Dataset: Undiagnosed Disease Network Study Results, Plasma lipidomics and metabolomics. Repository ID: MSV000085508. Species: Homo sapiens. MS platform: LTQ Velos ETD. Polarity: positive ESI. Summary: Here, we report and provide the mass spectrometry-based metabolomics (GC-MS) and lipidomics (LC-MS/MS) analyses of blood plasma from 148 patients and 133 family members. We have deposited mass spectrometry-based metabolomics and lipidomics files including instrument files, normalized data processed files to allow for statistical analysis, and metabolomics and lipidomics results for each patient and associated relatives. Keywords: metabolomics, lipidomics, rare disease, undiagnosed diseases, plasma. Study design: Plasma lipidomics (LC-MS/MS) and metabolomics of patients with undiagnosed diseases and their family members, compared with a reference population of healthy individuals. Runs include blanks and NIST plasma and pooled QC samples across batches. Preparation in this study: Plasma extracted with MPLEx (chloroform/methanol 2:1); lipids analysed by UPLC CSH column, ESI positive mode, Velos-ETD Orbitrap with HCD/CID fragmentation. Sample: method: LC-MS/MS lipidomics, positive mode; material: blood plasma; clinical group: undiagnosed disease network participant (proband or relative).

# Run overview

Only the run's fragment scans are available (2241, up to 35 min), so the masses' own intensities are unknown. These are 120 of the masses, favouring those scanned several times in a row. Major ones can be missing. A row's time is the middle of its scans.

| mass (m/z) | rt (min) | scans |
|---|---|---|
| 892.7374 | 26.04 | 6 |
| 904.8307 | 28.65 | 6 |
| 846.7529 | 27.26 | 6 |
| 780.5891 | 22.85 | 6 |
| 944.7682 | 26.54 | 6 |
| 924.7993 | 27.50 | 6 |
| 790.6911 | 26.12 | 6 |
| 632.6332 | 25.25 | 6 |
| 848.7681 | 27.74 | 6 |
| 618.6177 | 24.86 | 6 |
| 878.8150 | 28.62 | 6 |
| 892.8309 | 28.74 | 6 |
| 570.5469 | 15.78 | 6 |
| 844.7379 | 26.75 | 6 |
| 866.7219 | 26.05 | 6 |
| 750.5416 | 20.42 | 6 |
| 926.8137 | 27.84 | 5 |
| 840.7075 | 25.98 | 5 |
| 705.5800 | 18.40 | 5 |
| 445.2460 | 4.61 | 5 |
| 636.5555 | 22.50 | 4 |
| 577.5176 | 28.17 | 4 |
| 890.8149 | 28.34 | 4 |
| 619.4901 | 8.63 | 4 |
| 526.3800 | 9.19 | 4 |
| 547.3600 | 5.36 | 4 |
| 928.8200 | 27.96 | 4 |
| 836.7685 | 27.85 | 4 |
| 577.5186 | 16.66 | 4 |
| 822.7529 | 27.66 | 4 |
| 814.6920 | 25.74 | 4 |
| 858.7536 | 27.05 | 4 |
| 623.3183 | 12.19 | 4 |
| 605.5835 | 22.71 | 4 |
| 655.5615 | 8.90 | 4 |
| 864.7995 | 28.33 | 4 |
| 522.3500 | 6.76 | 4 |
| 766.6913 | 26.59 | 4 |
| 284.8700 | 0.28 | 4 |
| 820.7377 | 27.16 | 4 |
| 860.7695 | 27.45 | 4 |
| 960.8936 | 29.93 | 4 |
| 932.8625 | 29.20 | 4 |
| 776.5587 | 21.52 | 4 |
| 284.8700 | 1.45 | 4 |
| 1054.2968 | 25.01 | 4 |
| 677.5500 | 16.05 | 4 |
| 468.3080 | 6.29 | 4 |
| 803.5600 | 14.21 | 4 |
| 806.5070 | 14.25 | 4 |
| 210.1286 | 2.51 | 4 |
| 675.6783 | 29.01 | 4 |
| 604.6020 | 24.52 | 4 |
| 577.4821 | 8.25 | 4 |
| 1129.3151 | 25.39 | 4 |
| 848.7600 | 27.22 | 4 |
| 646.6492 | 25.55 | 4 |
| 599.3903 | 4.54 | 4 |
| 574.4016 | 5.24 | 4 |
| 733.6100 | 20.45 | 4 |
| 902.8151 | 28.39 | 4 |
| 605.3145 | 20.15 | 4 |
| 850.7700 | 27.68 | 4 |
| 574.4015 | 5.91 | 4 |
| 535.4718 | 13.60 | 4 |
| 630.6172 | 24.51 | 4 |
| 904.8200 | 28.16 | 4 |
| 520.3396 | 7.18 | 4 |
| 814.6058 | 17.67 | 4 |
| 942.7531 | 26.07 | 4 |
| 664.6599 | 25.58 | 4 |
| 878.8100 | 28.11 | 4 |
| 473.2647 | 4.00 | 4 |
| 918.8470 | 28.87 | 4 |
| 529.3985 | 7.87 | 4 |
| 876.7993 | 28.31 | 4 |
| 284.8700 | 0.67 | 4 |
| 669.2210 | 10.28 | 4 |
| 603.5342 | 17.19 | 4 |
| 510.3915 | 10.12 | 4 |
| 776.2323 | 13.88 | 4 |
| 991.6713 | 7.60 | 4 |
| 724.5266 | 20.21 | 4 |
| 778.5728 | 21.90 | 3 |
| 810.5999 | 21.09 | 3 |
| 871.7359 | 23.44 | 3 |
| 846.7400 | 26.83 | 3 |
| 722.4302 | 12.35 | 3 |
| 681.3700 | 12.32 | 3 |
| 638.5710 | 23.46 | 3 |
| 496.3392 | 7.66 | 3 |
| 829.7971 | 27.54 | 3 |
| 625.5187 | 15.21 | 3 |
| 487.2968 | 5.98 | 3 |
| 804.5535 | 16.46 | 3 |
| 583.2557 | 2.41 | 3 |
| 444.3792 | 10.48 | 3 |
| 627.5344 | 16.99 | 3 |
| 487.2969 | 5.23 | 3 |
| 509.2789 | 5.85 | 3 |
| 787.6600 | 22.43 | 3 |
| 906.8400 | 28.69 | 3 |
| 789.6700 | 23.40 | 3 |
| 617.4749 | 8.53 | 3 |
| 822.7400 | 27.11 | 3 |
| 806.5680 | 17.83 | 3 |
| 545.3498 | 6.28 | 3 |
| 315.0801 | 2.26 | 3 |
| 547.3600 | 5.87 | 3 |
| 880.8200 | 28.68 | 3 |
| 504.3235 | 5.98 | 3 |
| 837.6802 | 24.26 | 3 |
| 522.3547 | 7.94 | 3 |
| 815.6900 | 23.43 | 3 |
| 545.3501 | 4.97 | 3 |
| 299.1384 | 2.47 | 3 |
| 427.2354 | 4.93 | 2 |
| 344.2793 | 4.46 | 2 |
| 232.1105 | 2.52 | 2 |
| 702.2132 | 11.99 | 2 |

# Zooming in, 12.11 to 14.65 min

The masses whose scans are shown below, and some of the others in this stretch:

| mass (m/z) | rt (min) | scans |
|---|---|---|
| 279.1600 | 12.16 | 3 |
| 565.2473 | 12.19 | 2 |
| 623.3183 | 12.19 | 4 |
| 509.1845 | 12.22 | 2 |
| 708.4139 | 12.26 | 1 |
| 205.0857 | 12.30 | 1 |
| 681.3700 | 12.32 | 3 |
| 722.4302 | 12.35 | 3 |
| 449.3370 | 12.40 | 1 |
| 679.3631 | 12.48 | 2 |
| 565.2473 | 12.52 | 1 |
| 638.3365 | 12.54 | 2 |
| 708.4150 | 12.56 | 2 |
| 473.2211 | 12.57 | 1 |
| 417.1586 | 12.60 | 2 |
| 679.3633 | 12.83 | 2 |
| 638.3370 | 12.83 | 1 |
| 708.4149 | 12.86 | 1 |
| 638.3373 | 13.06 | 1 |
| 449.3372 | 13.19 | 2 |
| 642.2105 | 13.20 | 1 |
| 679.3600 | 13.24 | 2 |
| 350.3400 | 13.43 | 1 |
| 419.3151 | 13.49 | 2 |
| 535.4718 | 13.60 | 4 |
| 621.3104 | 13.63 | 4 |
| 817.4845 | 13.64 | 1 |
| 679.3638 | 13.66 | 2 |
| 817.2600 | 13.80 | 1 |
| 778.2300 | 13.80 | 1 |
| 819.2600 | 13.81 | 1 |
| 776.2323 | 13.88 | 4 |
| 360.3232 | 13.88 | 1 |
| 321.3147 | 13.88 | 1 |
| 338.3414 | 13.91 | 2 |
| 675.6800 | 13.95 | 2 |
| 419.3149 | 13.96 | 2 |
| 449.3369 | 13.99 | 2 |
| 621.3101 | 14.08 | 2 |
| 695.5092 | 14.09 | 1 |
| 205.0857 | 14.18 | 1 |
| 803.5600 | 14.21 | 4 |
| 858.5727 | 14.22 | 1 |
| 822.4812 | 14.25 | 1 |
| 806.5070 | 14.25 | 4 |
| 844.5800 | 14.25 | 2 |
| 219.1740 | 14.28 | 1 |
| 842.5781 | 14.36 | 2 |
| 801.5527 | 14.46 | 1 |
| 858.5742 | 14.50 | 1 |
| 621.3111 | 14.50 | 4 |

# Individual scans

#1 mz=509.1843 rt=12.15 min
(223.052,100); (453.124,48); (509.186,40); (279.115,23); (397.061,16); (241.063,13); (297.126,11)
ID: Likely metal adduct ion. Estimated probability 0.66.

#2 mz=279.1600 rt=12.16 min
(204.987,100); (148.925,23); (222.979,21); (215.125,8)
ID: Ion formula C16H23O4+; adduct and structure open. A better scan would help confirm this. Some main peaks are unassigned, so the spectrum may be mixed.

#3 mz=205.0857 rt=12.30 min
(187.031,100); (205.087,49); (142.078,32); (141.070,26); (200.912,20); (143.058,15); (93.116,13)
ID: Best ion formula, uncertain: C12H13O3+. A better scan would help confirm this.

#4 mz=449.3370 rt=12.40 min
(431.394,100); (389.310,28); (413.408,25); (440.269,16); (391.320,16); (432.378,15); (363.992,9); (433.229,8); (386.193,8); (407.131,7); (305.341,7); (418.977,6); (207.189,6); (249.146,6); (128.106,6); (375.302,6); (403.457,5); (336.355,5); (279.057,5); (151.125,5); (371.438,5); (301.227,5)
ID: Ion formula C26H45N2O4+; adduct and structure open. A better scan would help confirm this. Some main peaks are unassigned, so the spectrum may be mixed.

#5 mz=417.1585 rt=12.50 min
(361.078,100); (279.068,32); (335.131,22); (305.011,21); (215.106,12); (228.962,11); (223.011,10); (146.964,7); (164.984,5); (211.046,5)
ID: Best ion formula, uncertain: C19H31O6P2+. A better scan would help confirm this. Some main peaks are unassigned, so the spectrum may be mixed.

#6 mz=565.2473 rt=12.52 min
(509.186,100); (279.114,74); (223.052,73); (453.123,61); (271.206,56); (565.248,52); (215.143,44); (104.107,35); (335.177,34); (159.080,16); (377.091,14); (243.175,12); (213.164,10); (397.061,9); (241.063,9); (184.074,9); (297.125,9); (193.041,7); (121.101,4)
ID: Best ion formula, uncertain: C29H43O7P2+. Estimated probability 0.58.
Peaks:
  121.101 C9H13+
  159.080 C11H11O+
  213.164 C16H21+
  215.143 C15H19O+
  223.052 C11H12O3P+
  241.063 C11H14O4P+
  243.175 C17H23O+
  271.206 C19H27O+
  279.114 C15H20O3P+
  297.125 C15H22O4P+
  335.177 C19H28O3P+
  377.091 C15H23O7P2+ (C14H20 lost)
  397.061 C17H19O7P2+ (C12H24 lost)
  453.123 C21H27O7P2+ (C8H16 lost)
  509.186 C25H35O7P2+ (C4H8 lost)
  565.248 C29H43O7P2+ (precursor)

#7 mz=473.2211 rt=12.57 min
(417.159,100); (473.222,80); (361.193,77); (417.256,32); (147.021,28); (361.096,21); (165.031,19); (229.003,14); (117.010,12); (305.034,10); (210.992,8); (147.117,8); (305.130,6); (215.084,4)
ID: Precursor loses C4H8 to 417.159. Small ions: 147.117 C11H15+.

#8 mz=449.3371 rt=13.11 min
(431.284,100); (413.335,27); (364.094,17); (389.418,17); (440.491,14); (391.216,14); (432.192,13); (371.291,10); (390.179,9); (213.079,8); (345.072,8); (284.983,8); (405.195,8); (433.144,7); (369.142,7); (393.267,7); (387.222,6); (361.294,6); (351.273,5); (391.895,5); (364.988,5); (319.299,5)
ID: Best ion formula, uncertain: C26H45N2O4+. A better scan would help confirm this. Some main peaks are unassigned, so the spectrum may be mixed.

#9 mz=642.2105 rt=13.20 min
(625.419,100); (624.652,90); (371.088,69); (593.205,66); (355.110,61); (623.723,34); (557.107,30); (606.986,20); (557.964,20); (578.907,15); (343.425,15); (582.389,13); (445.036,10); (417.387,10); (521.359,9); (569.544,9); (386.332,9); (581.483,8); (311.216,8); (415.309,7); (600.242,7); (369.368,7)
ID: Likely siloxane background ion. A better scan would help confirm this. Estimated probability 0.93.

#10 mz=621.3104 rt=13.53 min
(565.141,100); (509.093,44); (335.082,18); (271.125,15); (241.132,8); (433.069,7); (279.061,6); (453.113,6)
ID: Ion formula C33H51O7P2+; adduct and structure open. A better scan would help confirm this. Some main peaks are unassigned, so the spectrum may be mixed.

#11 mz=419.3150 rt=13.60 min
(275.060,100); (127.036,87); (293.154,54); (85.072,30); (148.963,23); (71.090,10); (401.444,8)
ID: Ion formula C26H43O4+; adduct and structure open. A better scan would help confirm this. Some main peaks are unassigned, so the spectrum may be mixed.

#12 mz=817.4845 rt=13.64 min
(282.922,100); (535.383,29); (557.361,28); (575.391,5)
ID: Ion formula C40H75NaO13P+; adduct and structure open. A better scan would help confirm this. Some main peaks are unassigned, so the spectrum may be mixed.

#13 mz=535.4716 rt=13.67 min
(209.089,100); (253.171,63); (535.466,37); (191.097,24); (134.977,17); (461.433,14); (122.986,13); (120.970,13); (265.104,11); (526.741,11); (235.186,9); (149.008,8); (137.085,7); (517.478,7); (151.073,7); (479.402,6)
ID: Ion formula C34H63O4+; adduct and structure open. A better scan would help confirm this. Some main peaks are unassigned, so the spectrum may be mixed.

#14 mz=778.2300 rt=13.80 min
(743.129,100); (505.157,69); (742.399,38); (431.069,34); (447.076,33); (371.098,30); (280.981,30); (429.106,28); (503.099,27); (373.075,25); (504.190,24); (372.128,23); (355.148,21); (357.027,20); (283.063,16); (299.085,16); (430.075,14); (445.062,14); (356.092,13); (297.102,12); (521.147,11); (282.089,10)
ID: Likely siloxane background ion. A better scan would help confirm this. Estimated probability 0.93.

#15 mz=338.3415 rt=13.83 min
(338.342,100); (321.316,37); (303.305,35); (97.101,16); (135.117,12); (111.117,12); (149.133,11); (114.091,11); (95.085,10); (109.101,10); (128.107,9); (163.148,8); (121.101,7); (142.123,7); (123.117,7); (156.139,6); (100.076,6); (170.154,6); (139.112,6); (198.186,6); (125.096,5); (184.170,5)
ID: C22H43NO, seen as [M+H]+: FA 22:1 amide. The chain is known only by its carbons and double bonds. Class: fatty acid amide.
Peaks:
  97.101 C7H13+
  109.101 C8H13+
  111.117 C8H15+
  114.091 C6H12NO+
  121.101 C9H13+
  123.117 C9H15+
  128.107 C7H14NO+
  135.117 C10H15+
  139.112 C9H15O+ (C13H29N lost)
  142.123 C8H16NO+ (C14H28 lost)
  149.133 C11H17+
  156.139 C9H18NO+ (C13H26 lost)
  163.148 C12H19+
  170.154 C10H20NO+ (C12H24 lost)
  184.170 C11H22NO+ (C11H22 lost)
  198.186 C12H24NO+ (C10H20 lost)
  303.305 C22H39+ (H2O + NH3 lost)
  321.316 C22H41O+ (NH3 lost)
  338.342 C22H44NO+ (precursor)

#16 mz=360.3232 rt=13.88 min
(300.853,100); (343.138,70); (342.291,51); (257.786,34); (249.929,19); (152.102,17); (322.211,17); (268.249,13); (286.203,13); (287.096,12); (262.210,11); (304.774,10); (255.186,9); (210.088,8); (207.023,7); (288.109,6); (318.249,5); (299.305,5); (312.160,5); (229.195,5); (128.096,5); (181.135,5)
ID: Appears at about the same time as scan 15, and the two masses fit one molecule, C22H43NO, as [M+H]+ there and [M+Na]+ here. That would make the ion C22H43NNaO+.

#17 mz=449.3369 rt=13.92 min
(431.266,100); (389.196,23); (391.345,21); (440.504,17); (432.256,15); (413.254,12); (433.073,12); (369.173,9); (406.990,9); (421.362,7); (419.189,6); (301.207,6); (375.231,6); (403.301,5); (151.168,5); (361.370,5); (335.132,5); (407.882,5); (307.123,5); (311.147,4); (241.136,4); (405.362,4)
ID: Best ion formula, uncertain: C26H45N2O4+. A better scan would help confirm this. Some main peaks are unassigned, so the spectrum may be mixed.

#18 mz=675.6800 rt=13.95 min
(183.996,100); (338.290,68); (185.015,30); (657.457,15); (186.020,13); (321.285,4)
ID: Likely inorganic or metal-containing ion. A better scan would help confirm this. Estimated probability 0.74.

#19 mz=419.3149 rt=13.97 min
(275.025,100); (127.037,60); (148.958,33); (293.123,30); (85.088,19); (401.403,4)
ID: Ion formula C26H43O4+; adduct and structure open. A better scan would help confirm this. Some main peaks are unassigned, so the spectrum may be mixed.

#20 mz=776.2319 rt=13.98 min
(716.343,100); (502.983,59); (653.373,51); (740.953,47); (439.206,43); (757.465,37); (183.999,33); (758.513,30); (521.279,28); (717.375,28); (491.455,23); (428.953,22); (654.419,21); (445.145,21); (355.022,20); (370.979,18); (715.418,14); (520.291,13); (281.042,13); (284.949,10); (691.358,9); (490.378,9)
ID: Likely siloxane background ion. A better scan would help confirm this. Estimated probability 0.93.

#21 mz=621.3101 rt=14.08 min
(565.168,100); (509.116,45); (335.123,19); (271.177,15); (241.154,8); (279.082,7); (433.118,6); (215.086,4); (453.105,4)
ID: Ion formula C33H51O7P2+; adduct and structure open. A better scan would help confirm this. Some main peaks are unassigned, so the spectrum may be mixed.

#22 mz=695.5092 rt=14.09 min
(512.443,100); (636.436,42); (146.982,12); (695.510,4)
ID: [M+Na]+ of SM 32:2;O2, C37H73N2O6P. Estimated probability 0.92.
Peaks:
  146.982 C2H5NaO4P+
  512.443 C32H59NNaO2+ (C5H14NO4P lost)
  636.436 C34H64NNaO6P+ (C3H9N lost)
  695.510 C37H73N2NaO6P+ (precursor)

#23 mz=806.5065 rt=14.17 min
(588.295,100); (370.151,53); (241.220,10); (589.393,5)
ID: Likely formula C48H69N3O6 ([M+Na]+, ion C48H69N3NaO6+). Estimated probability 0.75. Class: Benzene and substituted derivatives. A better scan would help confirm this.
Peaks:
  370.151 C18H23N2NaO5+•

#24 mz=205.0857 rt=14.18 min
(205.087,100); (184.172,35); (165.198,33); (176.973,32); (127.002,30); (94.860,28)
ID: Best ion formula, uncertain: C12H13O3+.

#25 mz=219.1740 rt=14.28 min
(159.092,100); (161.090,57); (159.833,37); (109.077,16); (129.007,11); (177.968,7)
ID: Best ion formula, uncertain: C15H23O+. A better scan would help confirm this. Some main peaks are unassigned, so the spectrum may be mixed.

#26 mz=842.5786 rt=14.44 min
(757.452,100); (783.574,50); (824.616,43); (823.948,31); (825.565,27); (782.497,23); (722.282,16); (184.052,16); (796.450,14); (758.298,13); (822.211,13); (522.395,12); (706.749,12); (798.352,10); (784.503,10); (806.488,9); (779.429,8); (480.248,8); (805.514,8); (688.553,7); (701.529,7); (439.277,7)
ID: Best ion formula, uncertain: C50H76N5O6+. This ion alone may not settle the call. Some main peaks are unassigned, so the spectrum may be mixed.

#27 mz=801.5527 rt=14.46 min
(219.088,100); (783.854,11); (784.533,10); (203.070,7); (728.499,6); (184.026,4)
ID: [M+NH4]+ of C48H69N3O6; a weak lead is Irganox 3114, CC(C)(C)c1cc(Cn2c(=O)n(Cc3cc(C(C)(C)C)c(O)c(C(C)(C)C)c3)c(=O)n(Cc3cc(C(C)(C)C)c(O)c(C(C)(C)C)c3)c2=O)cc(C(C)(C)C)c1O or something close to it. A better scan would help confirm this. Estimated probability 0.67.
Peaks:
  203.070 C12H11O3+
  219.088 C10H11N4O2+
  728.499 C45H66N3O5+ (C3H7NO lost)
Candidates for C48H69N3O6 [M+NH4]+, with the chance of each:
  Irganox 3114, CC(C)(C)c1cc(Cn2c(=O)n(Cc3cc(C(C)(C)C)c(O)c(C(C)(C)C)c3)c(=O)n(Cc3cc(C(C)(C)C)c(O)c(C(C)(C)C)c3)c2=O)cc(C(C)(C)C)c1O: 0.31
  something else: 0.69

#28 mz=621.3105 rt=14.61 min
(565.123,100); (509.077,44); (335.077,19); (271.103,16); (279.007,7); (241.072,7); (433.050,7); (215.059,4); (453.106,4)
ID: Ion formula C33H51O7P2+; adduct and structure open. A better scan would help confirm this. Some main peaks are unassigned, so the spectrum may be mixed.

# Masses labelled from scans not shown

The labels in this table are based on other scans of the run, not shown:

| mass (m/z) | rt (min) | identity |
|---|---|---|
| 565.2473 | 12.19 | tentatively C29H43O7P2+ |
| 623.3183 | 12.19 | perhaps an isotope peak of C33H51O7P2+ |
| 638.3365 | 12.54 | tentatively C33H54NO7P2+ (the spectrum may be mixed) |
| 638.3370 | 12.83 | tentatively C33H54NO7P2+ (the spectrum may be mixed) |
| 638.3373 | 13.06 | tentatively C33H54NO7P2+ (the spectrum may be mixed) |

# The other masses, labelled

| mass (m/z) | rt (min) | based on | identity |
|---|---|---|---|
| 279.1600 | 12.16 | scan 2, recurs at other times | probably C16H23O4+ (the spectrum may be mixed) (perhaps background, or a peak's tail) |
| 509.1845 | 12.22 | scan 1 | probably a metal adduct ion |
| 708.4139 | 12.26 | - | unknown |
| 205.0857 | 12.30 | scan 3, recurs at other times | tentatively C12H13O3+ (perhaps background, or a peak's tail) |
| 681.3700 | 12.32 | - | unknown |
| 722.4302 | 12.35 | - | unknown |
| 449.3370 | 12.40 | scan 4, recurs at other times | probably C26H45N2O4+ (the spectrum may be mixed) (perhaps background, or a peak's tail) |
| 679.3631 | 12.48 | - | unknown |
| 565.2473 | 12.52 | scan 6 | tentatively C29H43O7P2+ |
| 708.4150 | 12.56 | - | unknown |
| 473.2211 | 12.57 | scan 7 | unknown |
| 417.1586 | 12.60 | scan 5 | tentatively C19H31O6P2+ (the spectrum may be mixed) |
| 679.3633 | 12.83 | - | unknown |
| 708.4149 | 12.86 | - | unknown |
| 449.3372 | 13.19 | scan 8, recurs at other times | tentatively C26H45N2O4+ (the spectrum may be mixed) (perhaps background, or a peak's tail) |
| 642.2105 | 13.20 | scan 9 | probably a siloxane background ion |
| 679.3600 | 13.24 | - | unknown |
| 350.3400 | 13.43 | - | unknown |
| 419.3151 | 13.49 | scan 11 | probably C26H43O4+ (the spectrum may be mixed) |
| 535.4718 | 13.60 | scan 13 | probably C34H63O4+ (the spectrum may be mixed) |
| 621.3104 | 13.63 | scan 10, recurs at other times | probably C33H51O7P2+ (the spectrum may be mixed) (perhaps background, or a peak's tail) |
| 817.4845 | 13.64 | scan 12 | probably C40H75NaO13P+ (the spectrum may be mixed) |
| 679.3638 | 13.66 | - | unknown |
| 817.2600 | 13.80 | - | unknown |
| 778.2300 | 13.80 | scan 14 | probably a siloxane background ion |
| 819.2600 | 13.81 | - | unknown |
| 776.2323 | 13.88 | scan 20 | probably a siloxane background ion |
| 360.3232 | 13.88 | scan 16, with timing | probably [M+Na]+ of the molecule that gives 338.3414 (putatively FA 22:1 amide), usually a lab contaminant |
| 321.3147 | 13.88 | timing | probably [M+H-NH3]+ of the molecule that gives 338.3414 (putatively FA 22:1 amide), usually a lab contaminant |
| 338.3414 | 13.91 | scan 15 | putatively FA 22:1 amide, C22H43NO [M+H]+, usually a lab contaminant |
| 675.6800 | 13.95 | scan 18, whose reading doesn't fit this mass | unknown |
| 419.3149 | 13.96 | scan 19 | probably C26H43O4+ (the spectrum may be mixed) |
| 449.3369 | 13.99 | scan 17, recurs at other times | tentatively C26H45N2O4+ (the spectrum may be mixed) (perhaps background, or a peak's tail) |
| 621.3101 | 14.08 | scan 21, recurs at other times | probably C33H51O7P2+ (the spectrum may be mixed) (perhaps background, or a peak's tail) |
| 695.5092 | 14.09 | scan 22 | SM 32:2;O2, C37H73N2O6P [M+Na]+ |
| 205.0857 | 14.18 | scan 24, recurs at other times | tentatively C12H13O3+ (perhaps background, or a peak's tail) |
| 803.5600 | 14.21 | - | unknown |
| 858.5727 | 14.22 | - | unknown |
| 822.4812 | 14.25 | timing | probably [M+K]+ of the molecule that gives 806.5070 (C48H69N3O6) |
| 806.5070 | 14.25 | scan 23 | probably C48H69N3O6 [M+Na]+ |
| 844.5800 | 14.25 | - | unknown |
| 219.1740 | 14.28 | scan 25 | tentatively C15H23O+ (the spectrum may be mixed) |
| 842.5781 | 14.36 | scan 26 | tentatively C50H76N5O6+ (the spectrum may be mixed) |
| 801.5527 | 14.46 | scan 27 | tentatively Irganox 3114 or an isomer, C48H69N3O6 [M+NH4]+, usually a lab contaminant |
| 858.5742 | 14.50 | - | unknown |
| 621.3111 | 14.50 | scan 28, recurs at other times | probably C33H51O7P2+ (the spectrum may be mixed) (perhaps background, or a peak's tail) |

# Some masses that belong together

- At 13.91 min, 3 masses probably come from one molecule, putatively FA 22:1 amide (C22H43NO), usually a lab contaminant: 338.3414 [M+H]+, 360.3232 [M+Na]+ and 321.3147 [M+H-NH3]+.
- At 14.25 min, 2 masses probably come from one molecule, C48H69N3O6: 806.5070 [M+Na]+ and 822.4812 [M+K]+.